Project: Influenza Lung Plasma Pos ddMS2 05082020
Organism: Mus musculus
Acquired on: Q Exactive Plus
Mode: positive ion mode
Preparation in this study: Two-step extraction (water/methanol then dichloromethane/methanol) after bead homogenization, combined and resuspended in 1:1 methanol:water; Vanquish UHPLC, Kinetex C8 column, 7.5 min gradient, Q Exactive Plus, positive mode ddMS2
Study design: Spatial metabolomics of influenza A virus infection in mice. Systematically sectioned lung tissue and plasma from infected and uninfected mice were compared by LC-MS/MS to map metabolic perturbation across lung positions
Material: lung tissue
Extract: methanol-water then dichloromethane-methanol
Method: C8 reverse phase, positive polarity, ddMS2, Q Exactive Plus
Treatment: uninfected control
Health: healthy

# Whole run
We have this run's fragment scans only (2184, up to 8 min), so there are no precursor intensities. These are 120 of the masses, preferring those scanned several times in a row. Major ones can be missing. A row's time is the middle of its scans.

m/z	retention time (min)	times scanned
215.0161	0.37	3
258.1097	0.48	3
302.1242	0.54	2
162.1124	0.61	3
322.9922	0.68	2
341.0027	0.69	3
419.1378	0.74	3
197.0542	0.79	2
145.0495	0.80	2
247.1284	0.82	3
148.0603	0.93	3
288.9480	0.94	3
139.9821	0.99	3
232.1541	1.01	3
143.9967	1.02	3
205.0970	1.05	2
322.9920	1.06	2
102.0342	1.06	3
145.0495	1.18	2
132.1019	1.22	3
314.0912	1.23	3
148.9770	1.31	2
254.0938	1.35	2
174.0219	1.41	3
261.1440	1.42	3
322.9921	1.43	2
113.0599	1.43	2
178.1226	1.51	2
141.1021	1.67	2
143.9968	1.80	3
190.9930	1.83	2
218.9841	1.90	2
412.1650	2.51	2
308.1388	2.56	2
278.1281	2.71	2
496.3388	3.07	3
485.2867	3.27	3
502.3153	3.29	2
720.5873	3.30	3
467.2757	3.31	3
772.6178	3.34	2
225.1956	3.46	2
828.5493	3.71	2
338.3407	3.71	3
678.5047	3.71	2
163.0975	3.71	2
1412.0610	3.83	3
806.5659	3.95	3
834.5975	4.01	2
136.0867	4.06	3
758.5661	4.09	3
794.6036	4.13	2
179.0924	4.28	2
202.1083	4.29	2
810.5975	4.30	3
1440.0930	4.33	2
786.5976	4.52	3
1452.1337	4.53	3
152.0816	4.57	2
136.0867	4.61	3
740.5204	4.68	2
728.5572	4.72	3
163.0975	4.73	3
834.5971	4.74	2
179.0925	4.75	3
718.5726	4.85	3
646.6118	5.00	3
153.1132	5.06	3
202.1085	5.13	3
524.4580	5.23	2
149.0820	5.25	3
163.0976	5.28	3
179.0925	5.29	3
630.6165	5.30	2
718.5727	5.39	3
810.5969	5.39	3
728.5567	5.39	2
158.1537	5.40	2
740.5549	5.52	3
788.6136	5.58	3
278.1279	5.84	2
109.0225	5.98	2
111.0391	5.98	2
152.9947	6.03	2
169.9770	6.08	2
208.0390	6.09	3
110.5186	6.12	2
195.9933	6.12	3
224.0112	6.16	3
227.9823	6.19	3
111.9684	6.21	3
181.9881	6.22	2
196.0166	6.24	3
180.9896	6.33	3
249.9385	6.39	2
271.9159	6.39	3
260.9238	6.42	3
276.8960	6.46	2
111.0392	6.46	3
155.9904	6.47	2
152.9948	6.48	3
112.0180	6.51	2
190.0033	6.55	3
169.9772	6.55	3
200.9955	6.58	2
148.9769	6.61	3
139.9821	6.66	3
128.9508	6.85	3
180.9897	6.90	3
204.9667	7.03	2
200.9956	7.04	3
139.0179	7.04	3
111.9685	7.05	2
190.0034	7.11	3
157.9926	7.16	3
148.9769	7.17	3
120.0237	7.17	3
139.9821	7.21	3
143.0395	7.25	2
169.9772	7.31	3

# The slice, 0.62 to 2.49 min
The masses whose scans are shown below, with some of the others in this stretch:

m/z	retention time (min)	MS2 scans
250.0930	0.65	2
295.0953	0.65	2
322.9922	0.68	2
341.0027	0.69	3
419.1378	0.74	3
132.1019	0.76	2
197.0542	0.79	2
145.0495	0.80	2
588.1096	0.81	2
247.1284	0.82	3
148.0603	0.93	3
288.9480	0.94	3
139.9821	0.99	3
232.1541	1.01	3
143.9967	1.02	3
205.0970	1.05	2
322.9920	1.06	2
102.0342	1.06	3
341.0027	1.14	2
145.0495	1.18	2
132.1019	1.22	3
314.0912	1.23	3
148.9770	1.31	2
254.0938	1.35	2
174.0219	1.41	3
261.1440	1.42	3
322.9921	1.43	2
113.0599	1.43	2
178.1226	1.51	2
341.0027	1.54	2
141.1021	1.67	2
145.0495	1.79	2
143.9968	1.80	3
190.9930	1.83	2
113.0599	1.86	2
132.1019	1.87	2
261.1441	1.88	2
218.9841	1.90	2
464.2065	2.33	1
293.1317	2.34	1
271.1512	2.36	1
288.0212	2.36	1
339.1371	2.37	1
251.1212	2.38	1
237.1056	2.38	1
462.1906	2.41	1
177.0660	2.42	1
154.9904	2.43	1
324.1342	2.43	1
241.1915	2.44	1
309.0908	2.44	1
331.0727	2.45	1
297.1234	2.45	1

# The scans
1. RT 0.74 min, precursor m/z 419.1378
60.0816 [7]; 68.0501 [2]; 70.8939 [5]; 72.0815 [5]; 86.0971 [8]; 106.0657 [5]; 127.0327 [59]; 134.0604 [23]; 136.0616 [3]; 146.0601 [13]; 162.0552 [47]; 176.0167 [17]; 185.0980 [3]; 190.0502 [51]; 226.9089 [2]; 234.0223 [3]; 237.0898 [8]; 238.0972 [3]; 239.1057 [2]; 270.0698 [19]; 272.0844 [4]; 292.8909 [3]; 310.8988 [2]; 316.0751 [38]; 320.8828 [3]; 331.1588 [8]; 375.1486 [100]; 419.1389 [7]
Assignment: Candidate ion formulas, none certain: C19H23N4O5S+ 0.57. The first would be C19H22N4O5S as [M+H]+. Assuming C19H23N4O5S+: fragments: 375.1486 C18H23N4O3S+, 331.1588 C17H23N4OS+, 316.0751 C15H14N3O3S+, 270.0698 C14H12N3OS+, 190.0502 C10H8NO3+, 176.0167 C9H6NOS+, 162.0552 C9H8NO2+, 146.0601 C9H8NO+, 134.0604 C8H8NO+, 127.0327 C5H7N2S+, 106.0657 C7H8N+, 86.0971 C5H12N+, 72.0815 C4H10N+, 60.0816 C3H10N+.

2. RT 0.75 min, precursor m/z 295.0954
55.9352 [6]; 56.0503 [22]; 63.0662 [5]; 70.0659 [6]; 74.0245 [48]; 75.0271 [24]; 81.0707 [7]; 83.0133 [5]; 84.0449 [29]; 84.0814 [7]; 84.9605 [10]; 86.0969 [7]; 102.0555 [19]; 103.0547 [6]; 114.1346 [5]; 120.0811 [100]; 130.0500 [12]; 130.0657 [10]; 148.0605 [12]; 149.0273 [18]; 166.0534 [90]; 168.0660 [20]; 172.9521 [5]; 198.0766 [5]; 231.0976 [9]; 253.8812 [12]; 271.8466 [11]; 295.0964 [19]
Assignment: Tentatively gamma-Glutamyl-methionine sulfoxide, C[S+]([O-])CCC(NC(=O)CCC(N)C(=O)O)C(=O)O (C10H18N2O6S, [M+H]+). Likely class: Carboxylic acids and derivatives.
Ranked candidates for C10H18N2O6S [M+H]+: gamma-Glutamyl-methionine sulfoxide, C[S+]([O-])CCC(NC(=O)CCC(N)C(=O)O)C(=O)O, p=56% | C[S+]([O-])CCC(NC(=O)C(N)CCC(=O)O)C(=O)O, p=6% | not listed, p=38%
Annotated peaks: 56.0503 C3H6N+ | 70.0659 C4H8N+ | 74.0245 C2H4NO2+ | 81.0707 C6H9+ | 83.0133 C4H3O2+ | 84.0449 C4H6NO+ | 84.0814 C5H10N+ | 86.0969 C5H12N+ | 102.0555 C4H8NO2+ (loss of C6H11NO4S) | 103.0547 C8H7+ | 120.0811 C8H10N+ | 130.0500 C5H8NO3+ (loss of C5H11NO3S) | 130.0657 C9H8N+ | 148.0605 C5H10NO4+ (loss of C5H9NO2S) | 149.0273 C5H9O3S+ (loss of C5H10N2O3) | 166.0534 C5H12NO3S+ (loss of C5H7NO3) | 168.0660 C8H10NO3+ | 198.0766 C9H12NO4+ | 231.0976 C9H15N2O5+ (loss of CH4OS) | 295.0964 C10H19N2O6S+ precursor

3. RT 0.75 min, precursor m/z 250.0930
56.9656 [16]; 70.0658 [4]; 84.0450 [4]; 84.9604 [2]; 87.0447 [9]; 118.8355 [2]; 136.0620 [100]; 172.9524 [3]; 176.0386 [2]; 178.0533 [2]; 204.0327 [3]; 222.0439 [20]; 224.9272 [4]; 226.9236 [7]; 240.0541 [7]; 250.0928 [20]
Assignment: Ion formula probably C10H12N5O3+. This ion alone may not settle the call.
Annotated peaks: 70.0658 C4H8N+ (loss of C6H4N4O3) | 87.0447 C4H7O2+ (loss of C6H5N5O) | 136.0620 C5H6N5+ (loss of C5H6O3) | 250.0928 C10H12N5O3+ precursor

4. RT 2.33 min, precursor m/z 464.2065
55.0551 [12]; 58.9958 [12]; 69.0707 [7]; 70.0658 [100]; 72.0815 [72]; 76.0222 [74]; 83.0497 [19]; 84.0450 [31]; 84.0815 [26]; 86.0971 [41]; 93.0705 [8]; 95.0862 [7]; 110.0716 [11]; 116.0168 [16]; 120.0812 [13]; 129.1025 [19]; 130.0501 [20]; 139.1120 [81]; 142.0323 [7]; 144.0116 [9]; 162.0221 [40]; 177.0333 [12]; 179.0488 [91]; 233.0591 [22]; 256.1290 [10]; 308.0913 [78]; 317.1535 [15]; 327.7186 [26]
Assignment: Likely 4-hydroxynonenal glutathione, CCCCCC(O)C(CC=O)SCC(NC(=O)CCC(N)C(=O)O)C(=O)NCC(=O)O or a close isomer (C19H33N3O8S, [M+H]+). Likely class: Carboxylic acids and derivatives.
Annotated peaks: 55.0551 C4H7+ | 58.9958 C2H3S+ | 69.0707 C5H9+ | 70.0658 C4H8N+ | 72.0815 C4H10N+ | 76.0222 C2H6NS+ | 83.0497 C5H7O+ | 84.0450 C4H6NO+ | 84.0815 C5H10N+ | 86.0971 C5H12N+ | 93.0705 C7H9+ | 95.0862 C7H11+ | 110.0716 C5H8N3+ | 116.0168 C4H6NOS+ | 120.0812 C8H10N+ | 129.1025 C6H13N2O+ | 130.0501 C5H8NO3+ | 139.1120 C9H15O+ | 142.0323 C6H8NOS+ | 144.0116 C5H6NO2S+ | 162.0221 C5H8NO3S+ | 179.0488 C5H11N2O3S+ | 308.0913 C10H18N3O6S+ (loss of C9H16O2) | 317.1535 C14H25N2O4S+ (loss of C5H9NO4)

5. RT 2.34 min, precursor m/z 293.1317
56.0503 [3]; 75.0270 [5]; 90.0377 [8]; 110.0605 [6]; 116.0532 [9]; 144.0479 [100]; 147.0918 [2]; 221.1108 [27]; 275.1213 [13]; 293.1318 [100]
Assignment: Ion formula probably C15H21N2O2S+.
Annotated peaks: 75.0270 C3H7S+ | 90.0377 C3H8NS+ | 110.0605 C6H8NO+ (loss of C9H13NOS) | 116.0532 C5H10NS+ (loss of C10H11NO2) | 144.0479 C6H10NOS+ (loss of C9H11NO) | 221.1108 C12H17N2S+ (loss of C3H4O2) | 275.1213 C15H19N2OS+ (loss of H2O) | 293.1318 C15H21N2O2S+ precursor

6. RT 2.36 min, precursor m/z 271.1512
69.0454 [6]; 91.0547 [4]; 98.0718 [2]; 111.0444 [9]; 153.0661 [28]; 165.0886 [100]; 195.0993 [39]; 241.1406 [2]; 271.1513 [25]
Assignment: Candidate ion formulas, none certain: C10H19N6O3+ 0.15. By mass alone: 69.0454 C3H5N2+.

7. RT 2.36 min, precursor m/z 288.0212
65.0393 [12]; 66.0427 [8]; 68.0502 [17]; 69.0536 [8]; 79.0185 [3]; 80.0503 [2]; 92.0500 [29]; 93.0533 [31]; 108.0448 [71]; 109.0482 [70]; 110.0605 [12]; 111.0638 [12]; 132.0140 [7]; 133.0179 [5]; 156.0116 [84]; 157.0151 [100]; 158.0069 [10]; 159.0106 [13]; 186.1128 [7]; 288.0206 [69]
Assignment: Composition C10H11ClN3O3S+; not identified further.
Annotated peaks: 65.0393 C5H5+ | 68.0502 C4H6N+ | 92.0500 C6H6N+ (loss of C4H5ClN2O3S) | 108.0448 C6H6NO+ (loss of C4H5ClN2O2S) | 110.0605 C6H8NO+ (loss of C4H3ClN2O2S) | 133.0179 C4H6ClN2O+ (loss of C6H5NO2S) | 156.0116 C6H6NO2S+ (loss of C4H5ClN2O) | 159.0106 C4H5N3O2S+• | 288.0206 C10H11ClN3O3S+ precursor

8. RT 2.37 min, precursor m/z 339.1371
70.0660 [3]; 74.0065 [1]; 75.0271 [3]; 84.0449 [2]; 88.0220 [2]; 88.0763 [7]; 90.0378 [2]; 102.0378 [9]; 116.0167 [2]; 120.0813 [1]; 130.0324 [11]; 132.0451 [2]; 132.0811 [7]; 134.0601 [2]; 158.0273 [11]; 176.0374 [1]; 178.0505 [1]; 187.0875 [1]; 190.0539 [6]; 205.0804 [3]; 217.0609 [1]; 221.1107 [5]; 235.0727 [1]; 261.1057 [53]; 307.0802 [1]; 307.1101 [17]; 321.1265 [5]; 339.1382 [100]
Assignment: By mass alone: 132.0811 C9H10N+, 88.0763 C4H10NO+, 70.0660 C4H8N+.

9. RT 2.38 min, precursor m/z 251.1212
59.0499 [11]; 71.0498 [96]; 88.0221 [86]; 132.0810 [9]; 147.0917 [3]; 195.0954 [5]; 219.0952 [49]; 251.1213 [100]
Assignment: Candidate ion formulas, none certain: C13H19N2OS+ 0.68. The first would be C13H18N2OS as [M+H]+. Assuming C13H19N2OS+: fragment formulas: 219.0952 C12H15N2S+, 195.0954 C10H15N2S+, 132.0810 C9H10N+, 88.0221 C3H6NS+, 71.0498 C4H7O+, 59.0499 C3H7O+.

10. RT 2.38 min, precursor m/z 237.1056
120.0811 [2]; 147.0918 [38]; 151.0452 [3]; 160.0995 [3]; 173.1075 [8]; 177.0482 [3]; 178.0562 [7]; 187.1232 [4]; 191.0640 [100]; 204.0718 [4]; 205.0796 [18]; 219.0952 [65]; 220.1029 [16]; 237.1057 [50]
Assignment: Ion formula probably C12H17N2OS+. This ion alone may not settle the call.
Annotated peaks: 147.0918 C9H11N2+ (loss of C3H6OS) | 173.1075 C11H13N2+ (loss of CH4OS) | 187.1232 C12H15N2+ (loss of H2OS) | 191.0640 C10H11N2S+ (loss of C2H6O) | 205.0796 C11H13N2S+ (loss of CH4O) | 219.0952 C12H15N2S+ (loss of H2O) | 220.1029 C12H16N2S+• | 237.1057 C12H17N2OS+ precursor

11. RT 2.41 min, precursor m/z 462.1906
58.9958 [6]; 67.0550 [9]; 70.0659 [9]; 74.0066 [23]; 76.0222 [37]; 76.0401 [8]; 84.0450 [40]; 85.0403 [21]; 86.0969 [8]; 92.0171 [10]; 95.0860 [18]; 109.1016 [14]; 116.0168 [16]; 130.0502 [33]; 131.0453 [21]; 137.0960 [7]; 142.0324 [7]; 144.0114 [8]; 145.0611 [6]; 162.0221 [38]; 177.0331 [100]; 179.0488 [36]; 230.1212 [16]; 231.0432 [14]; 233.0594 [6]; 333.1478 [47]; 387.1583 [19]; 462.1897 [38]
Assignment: Ion C19H32N3O8S+, likely [M+H]+ of C19H31N3O8S; structure open. Likely class: Carboxylic acids and derivatives.
Ranked candidates for C19H31N3O8S [M+H]+: CCCCCC1OC(=O)CC1SCC(NC(=O)CCC(N)C(=O)O)C(=O)NCC(=O)O (in silico), p=8% | CCCCC=CC(CC(=O)O)SCC(NC(=O)CCC(N)C(=O)O)C(=O)NCC(=O)O (in silico), p=3% | not listed, p=89%
Annotated peaks: 58.9958 C2H3S+ | 67.0550 C5H7+ | 70.0659 C4H8N+ | 74.0066 C2H4NS+ | 76.0222 C2H6NS+ | 76.0401 C2H6NO2+ | 84.0450 C4H6NO+ | 85.0403 C3H5N2O+ | 86.0969 C5H12N+ | 92.0171 C2H6NOS+ | 95.0860 C7H11+ | 109.1016 C8H13+ | 116.0168 C4H6NOS+ | 130.0502 C5H8NO3+ | 131.0453 C4H7N2O3+ | 137.0960 C9H13O+ | 142.0324 C6H8NOS+ | 144.0114 C5H6NO2S+ | 145.0611 C5H9N2O3+ | 162.0221 C5H8NO3S+ | 177.0331 C5H9N2O3S+ | 179.0488 C5H11N2O3S+ | 230.1212 C11H20NO2S+ | 333.1478 C14H25N2O5S+ (loss of C5H7NO3) | 387.1583 C17H27N2O6S+ (loss of C2H5NO2) | 462.1897 C19H32N3O8S+ precursor

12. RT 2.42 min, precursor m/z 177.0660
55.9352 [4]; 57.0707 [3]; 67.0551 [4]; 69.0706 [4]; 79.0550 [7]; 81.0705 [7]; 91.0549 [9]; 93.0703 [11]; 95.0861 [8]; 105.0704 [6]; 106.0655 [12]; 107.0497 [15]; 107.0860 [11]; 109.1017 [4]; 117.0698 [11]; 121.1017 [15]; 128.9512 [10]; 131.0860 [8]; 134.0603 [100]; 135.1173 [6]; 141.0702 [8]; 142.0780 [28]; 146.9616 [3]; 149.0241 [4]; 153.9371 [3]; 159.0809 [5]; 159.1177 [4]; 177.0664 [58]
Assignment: Tentatively Pemoline, NC1=NC(=O)C(c2ccccc2)O1 (C9H8N2O2, [M+H]+).
Ranked candidates for C9H8N2O2 [M+H]+: Pemoline, NC1=NC(=O)C(c2ccccc2)O1, p=52% | not listed, p=48%
Annotated peaks: 67.0551 C5H7+ (loss of C4H2N2O2) | 79.0550 C6H7+ (loss of C3H2N2O2) | 81.0705 C6H9+ (loss of C3N2O2) | 91.0549 C7H7+ (loss of C2H2N2O2) | 93.0703 C7H9+ (loss of C2N2O2) | 105.0704 C8H9+ (loss of CN2O2) | 106.0655 C7H8N+ (loss of C2HNO2) | 107.0497 C7H7O+ (loss of C2H2N2O) | 134.0603 C8H8NO+ (loss of HNCO) | 177.0664 C9H9N2O2+ precursor

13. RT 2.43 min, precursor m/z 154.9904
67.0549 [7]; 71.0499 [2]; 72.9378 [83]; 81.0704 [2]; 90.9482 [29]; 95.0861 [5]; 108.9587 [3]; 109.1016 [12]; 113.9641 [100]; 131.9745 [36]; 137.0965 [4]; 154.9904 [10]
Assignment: Likely inorganic or metal-containing ion.

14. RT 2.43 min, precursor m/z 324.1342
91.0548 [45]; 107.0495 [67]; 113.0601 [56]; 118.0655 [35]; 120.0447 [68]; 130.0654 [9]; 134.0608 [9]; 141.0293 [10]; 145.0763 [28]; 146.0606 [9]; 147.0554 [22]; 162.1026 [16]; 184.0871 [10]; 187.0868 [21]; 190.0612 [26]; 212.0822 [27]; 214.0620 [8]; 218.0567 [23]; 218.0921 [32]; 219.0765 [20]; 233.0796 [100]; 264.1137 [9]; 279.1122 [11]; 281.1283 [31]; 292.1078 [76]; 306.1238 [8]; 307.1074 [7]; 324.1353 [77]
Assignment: Composition C18H18N3O3+; not identified further. A better scan would help confirm this.
Annotated peaks: 91.0548 C7H7+ | 107.0495 C7H7O+ | 113.0601 C6H9O2+ | 118.0655 C8H8N+ | 120.0447 C7H6NO+ | 130.0654 C9H8N+ (loss of C9H10N2O3) | 134.0608 C8H8NO+ (loss of C10H10N2O2) | 141.0293 C5H5N2O3+ (loss of C13H13N) | 145.0763 C9H9N2+ (loss of C9H9NO3) | 146.0606 C9H8NO+ (loss of C9H10N2O2) | 147.0554 C8H7N2O+ (loss of C10H11NO2) | 162.1026 C9H12N3+ (loss of C9H6O3) | 184.0871 C11H10N3+ (loss of C7H8O3) | 187.0868 C11H11N2O+ (loss of C7H7NO2) | 190.0612 C9H8N3O2+ (loss of C9H10O) | 212.0822 C12H10N3O+ (loss of C6H8O2) | 214.0620 C11H8N3O2+ (loss of C7H10O) | 218.0567 C10H8N3O3+ (loss of C8H10) | 219.0765 C11H11N2O3+ (loss of C7H7N) | 233.0796 C11H11N3O3+• | 264.1137 C16H14N3O+ (loss of C2H4O2) | 281.1283 C17H17N2O2+ (loss of HNCO) | 306.1238 C18H16N3O2+ (loss of H2O) | 324.1353 C18H18N3O3+ precursor

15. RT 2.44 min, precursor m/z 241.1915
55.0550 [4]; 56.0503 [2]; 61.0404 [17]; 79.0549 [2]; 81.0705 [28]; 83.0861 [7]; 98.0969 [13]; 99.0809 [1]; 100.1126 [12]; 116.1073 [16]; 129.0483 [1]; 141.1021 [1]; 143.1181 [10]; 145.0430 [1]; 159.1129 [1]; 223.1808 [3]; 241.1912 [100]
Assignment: Ion C13H25N2O2+, likely [M+H]+ of C13H24N2O2; structure open. A better scan would help confirm this.
Ranked candidates for C13H24N2O2 [M+H]+: 1-cyclohexyl-3-(4-hydroxycyclohexyl)urea, O=C(NC1CCCCC1)NC1CCC(O)CC1, p=39% | not listed, p=61%
Annotated peaks: 55.0550 C4H7+ (loss of C9H18N2O2) | 56.0503 C3H6N+ (loss of C10H19NO2) | 79.0549 C6H7+ (loss of C7H18N2O2) | 81.0705 C6H9+ (loss of C7H16N2O2) | 83.0861 C6H11+ (loss of C7H14N2O2) | 98.0969 C6H12N+ (loss of C7H13NO2) | 99.0809 C6H11O+ (loss of C7H14N2O) | 100.1126 C6H14N+ (loss of C7H11NO2) | 116.1073 C6H14NO+ (loss of C7H11NO) | 143.1181 C7H15N2O+ (loss of C6H10O) | 159.1129 C7H15N2O2+ (loss of C6H10) | 223.1808 C13H23N2O+ (loss of H2O) | 241.1912 C13H25N2O2+ precursor

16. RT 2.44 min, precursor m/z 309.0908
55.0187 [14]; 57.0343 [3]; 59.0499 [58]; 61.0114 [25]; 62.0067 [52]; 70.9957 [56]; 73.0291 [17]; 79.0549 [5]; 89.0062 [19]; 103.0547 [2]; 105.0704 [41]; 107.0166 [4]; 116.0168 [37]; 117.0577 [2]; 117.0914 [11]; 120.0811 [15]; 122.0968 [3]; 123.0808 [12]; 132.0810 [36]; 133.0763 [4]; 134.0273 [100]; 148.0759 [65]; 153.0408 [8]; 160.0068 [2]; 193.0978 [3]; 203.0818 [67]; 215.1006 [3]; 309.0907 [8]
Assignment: Candidate ion formulas, none certain: C14H17N2O4S+ 0.12. By mass alone: 132.0810 C9H10N+, 120.0811 C8H10N+, 117.0914 C6H13O2+, 105.0704 C8H9+, 73.0291 C3H5O2+, 59.0499 C3H7O+, 55.0187 C3H3O+.

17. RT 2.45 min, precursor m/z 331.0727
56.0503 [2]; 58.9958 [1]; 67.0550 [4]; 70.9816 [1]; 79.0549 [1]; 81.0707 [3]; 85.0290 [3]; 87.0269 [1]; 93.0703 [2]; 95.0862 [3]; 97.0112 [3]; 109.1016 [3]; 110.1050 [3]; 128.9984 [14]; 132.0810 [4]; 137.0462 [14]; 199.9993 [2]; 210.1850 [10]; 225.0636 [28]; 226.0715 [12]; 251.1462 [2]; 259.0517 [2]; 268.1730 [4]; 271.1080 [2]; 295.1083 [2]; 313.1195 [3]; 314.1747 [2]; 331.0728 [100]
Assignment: By mass alone: 137.0462 C5H5N4O+, 109.1016 C8H13+, 95.0862 C7H11+, 93.0703 C7H9+, 85.0290 C4H5O2+, 81.0707 C6H9+, 67.0550 C5H7+, 56.0503 C3H6N+.

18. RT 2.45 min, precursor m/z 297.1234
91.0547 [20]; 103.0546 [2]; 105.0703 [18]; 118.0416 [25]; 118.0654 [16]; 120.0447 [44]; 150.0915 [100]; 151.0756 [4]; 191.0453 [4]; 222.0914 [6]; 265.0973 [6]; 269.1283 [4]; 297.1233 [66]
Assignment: Ion C17H17N2O3+, likely [M+H]+ of C17H16N2O3; structure open.
Annotated peaks: 91.0547 C7H7+ | 105.0703 C8H9+ (loss of C9H8N2O3) | 118.0416 C8H6O+• | 118.0654 C8H8N+ (loss of C9H9NO3) | 120.0447 C7H6NO+ (loss of C10H11NO2) | 150.0915 C9H12NO+ (loss of C8H5NO2) | 151.0756 C9H11O2+ (loss of C8H6N2O) | 222.0914 C15H12NO+ (loss of C2H5NO2) | 265.0973 C16H13N2O2+ (loss of CH4O) | 297.1233 C17H17N2O3+ precursor

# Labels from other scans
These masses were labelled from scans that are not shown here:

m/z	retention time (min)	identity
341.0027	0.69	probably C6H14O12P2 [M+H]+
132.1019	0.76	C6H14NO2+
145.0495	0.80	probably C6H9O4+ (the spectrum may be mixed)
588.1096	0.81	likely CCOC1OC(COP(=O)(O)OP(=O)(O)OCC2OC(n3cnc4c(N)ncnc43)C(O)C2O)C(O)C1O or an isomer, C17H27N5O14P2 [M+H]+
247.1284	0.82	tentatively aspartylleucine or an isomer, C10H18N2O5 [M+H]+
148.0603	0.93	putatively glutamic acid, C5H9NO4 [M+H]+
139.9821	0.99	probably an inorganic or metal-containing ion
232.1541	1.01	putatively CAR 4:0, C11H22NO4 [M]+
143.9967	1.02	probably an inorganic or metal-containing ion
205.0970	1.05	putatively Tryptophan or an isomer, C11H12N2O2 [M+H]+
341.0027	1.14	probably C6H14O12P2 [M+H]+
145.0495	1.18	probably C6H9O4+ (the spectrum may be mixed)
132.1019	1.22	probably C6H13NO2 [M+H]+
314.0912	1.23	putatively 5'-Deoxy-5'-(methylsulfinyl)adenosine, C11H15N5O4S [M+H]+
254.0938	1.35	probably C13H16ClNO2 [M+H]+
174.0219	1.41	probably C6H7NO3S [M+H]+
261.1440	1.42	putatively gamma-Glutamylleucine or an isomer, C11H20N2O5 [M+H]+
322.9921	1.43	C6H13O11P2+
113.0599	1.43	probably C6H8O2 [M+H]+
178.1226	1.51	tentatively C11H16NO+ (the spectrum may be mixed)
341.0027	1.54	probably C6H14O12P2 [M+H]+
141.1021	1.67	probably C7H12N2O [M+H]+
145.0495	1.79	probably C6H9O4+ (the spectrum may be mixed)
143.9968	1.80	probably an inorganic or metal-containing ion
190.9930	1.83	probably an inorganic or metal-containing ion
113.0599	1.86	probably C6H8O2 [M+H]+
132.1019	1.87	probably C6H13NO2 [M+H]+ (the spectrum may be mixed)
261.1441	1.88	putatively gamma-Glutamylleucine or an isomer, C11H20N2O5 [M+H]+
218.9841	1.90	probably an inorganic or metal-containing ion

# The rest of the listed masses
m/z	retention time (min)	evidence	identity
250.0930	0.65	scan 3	tentatively C10H12N5O3+
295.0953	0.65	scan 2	tentatively gamma-Glutamyl-methionine sulfoxide, C10H18N2O6S [M+H]+
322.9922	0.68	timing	probably [M+H-H2O]+ of the molecule that gives 341.0027 (C6H14O12P2)
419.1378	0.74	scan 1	unassigned
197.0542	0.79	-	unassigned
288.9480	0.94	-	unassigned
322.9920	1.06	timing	probably [M+H-H2O]+ of the molecule that gives 341.0027 (C6H14O12P2)
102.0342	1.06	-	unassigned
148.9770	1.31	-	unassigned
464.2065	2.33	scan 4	likely 4-hydroxynonenal glutathione or an isomer, C19H33N3O8S [M+H]+
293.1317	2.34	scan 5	tentatively C15H21N2O2S+
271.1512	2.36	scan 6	unassigned
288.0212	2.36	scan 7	C10H11ClN3O3S+
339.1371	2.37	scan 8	unassigned
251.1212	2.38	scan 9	unassigned
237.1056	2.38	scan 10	tentatively C12H17N2OS+
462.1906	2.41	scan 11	probably C19H31N3O8S [M+H]+
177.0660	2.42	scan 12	tentatively Pemoline, C9H8N2O2 [M+H]+
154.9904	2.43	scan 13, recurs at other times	probably an inorganic or metal-containing ion (perhaps background, or a peak's tail)
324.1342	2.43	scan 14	probably C18H18N3O3+
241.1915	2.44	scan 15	probably C13H24N2O2 [M+H]+
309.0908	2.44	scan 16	unassigned
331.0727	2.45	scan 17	unassigned
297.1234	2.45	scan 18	probably C17H16N2O3 [M+H]+

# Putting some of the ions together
- At 0.69 min, 2 masses probably come from one molecule, C6H14O12P2: 341.0027 [M+H]+ and 322.9922 [M+H-H2O]+.
- At 1.14 min, 2 masses probably come from one molecule, C6H14O12P2: 341.0027 [M+H]+ and 322.9920 [M+H-H2O]+.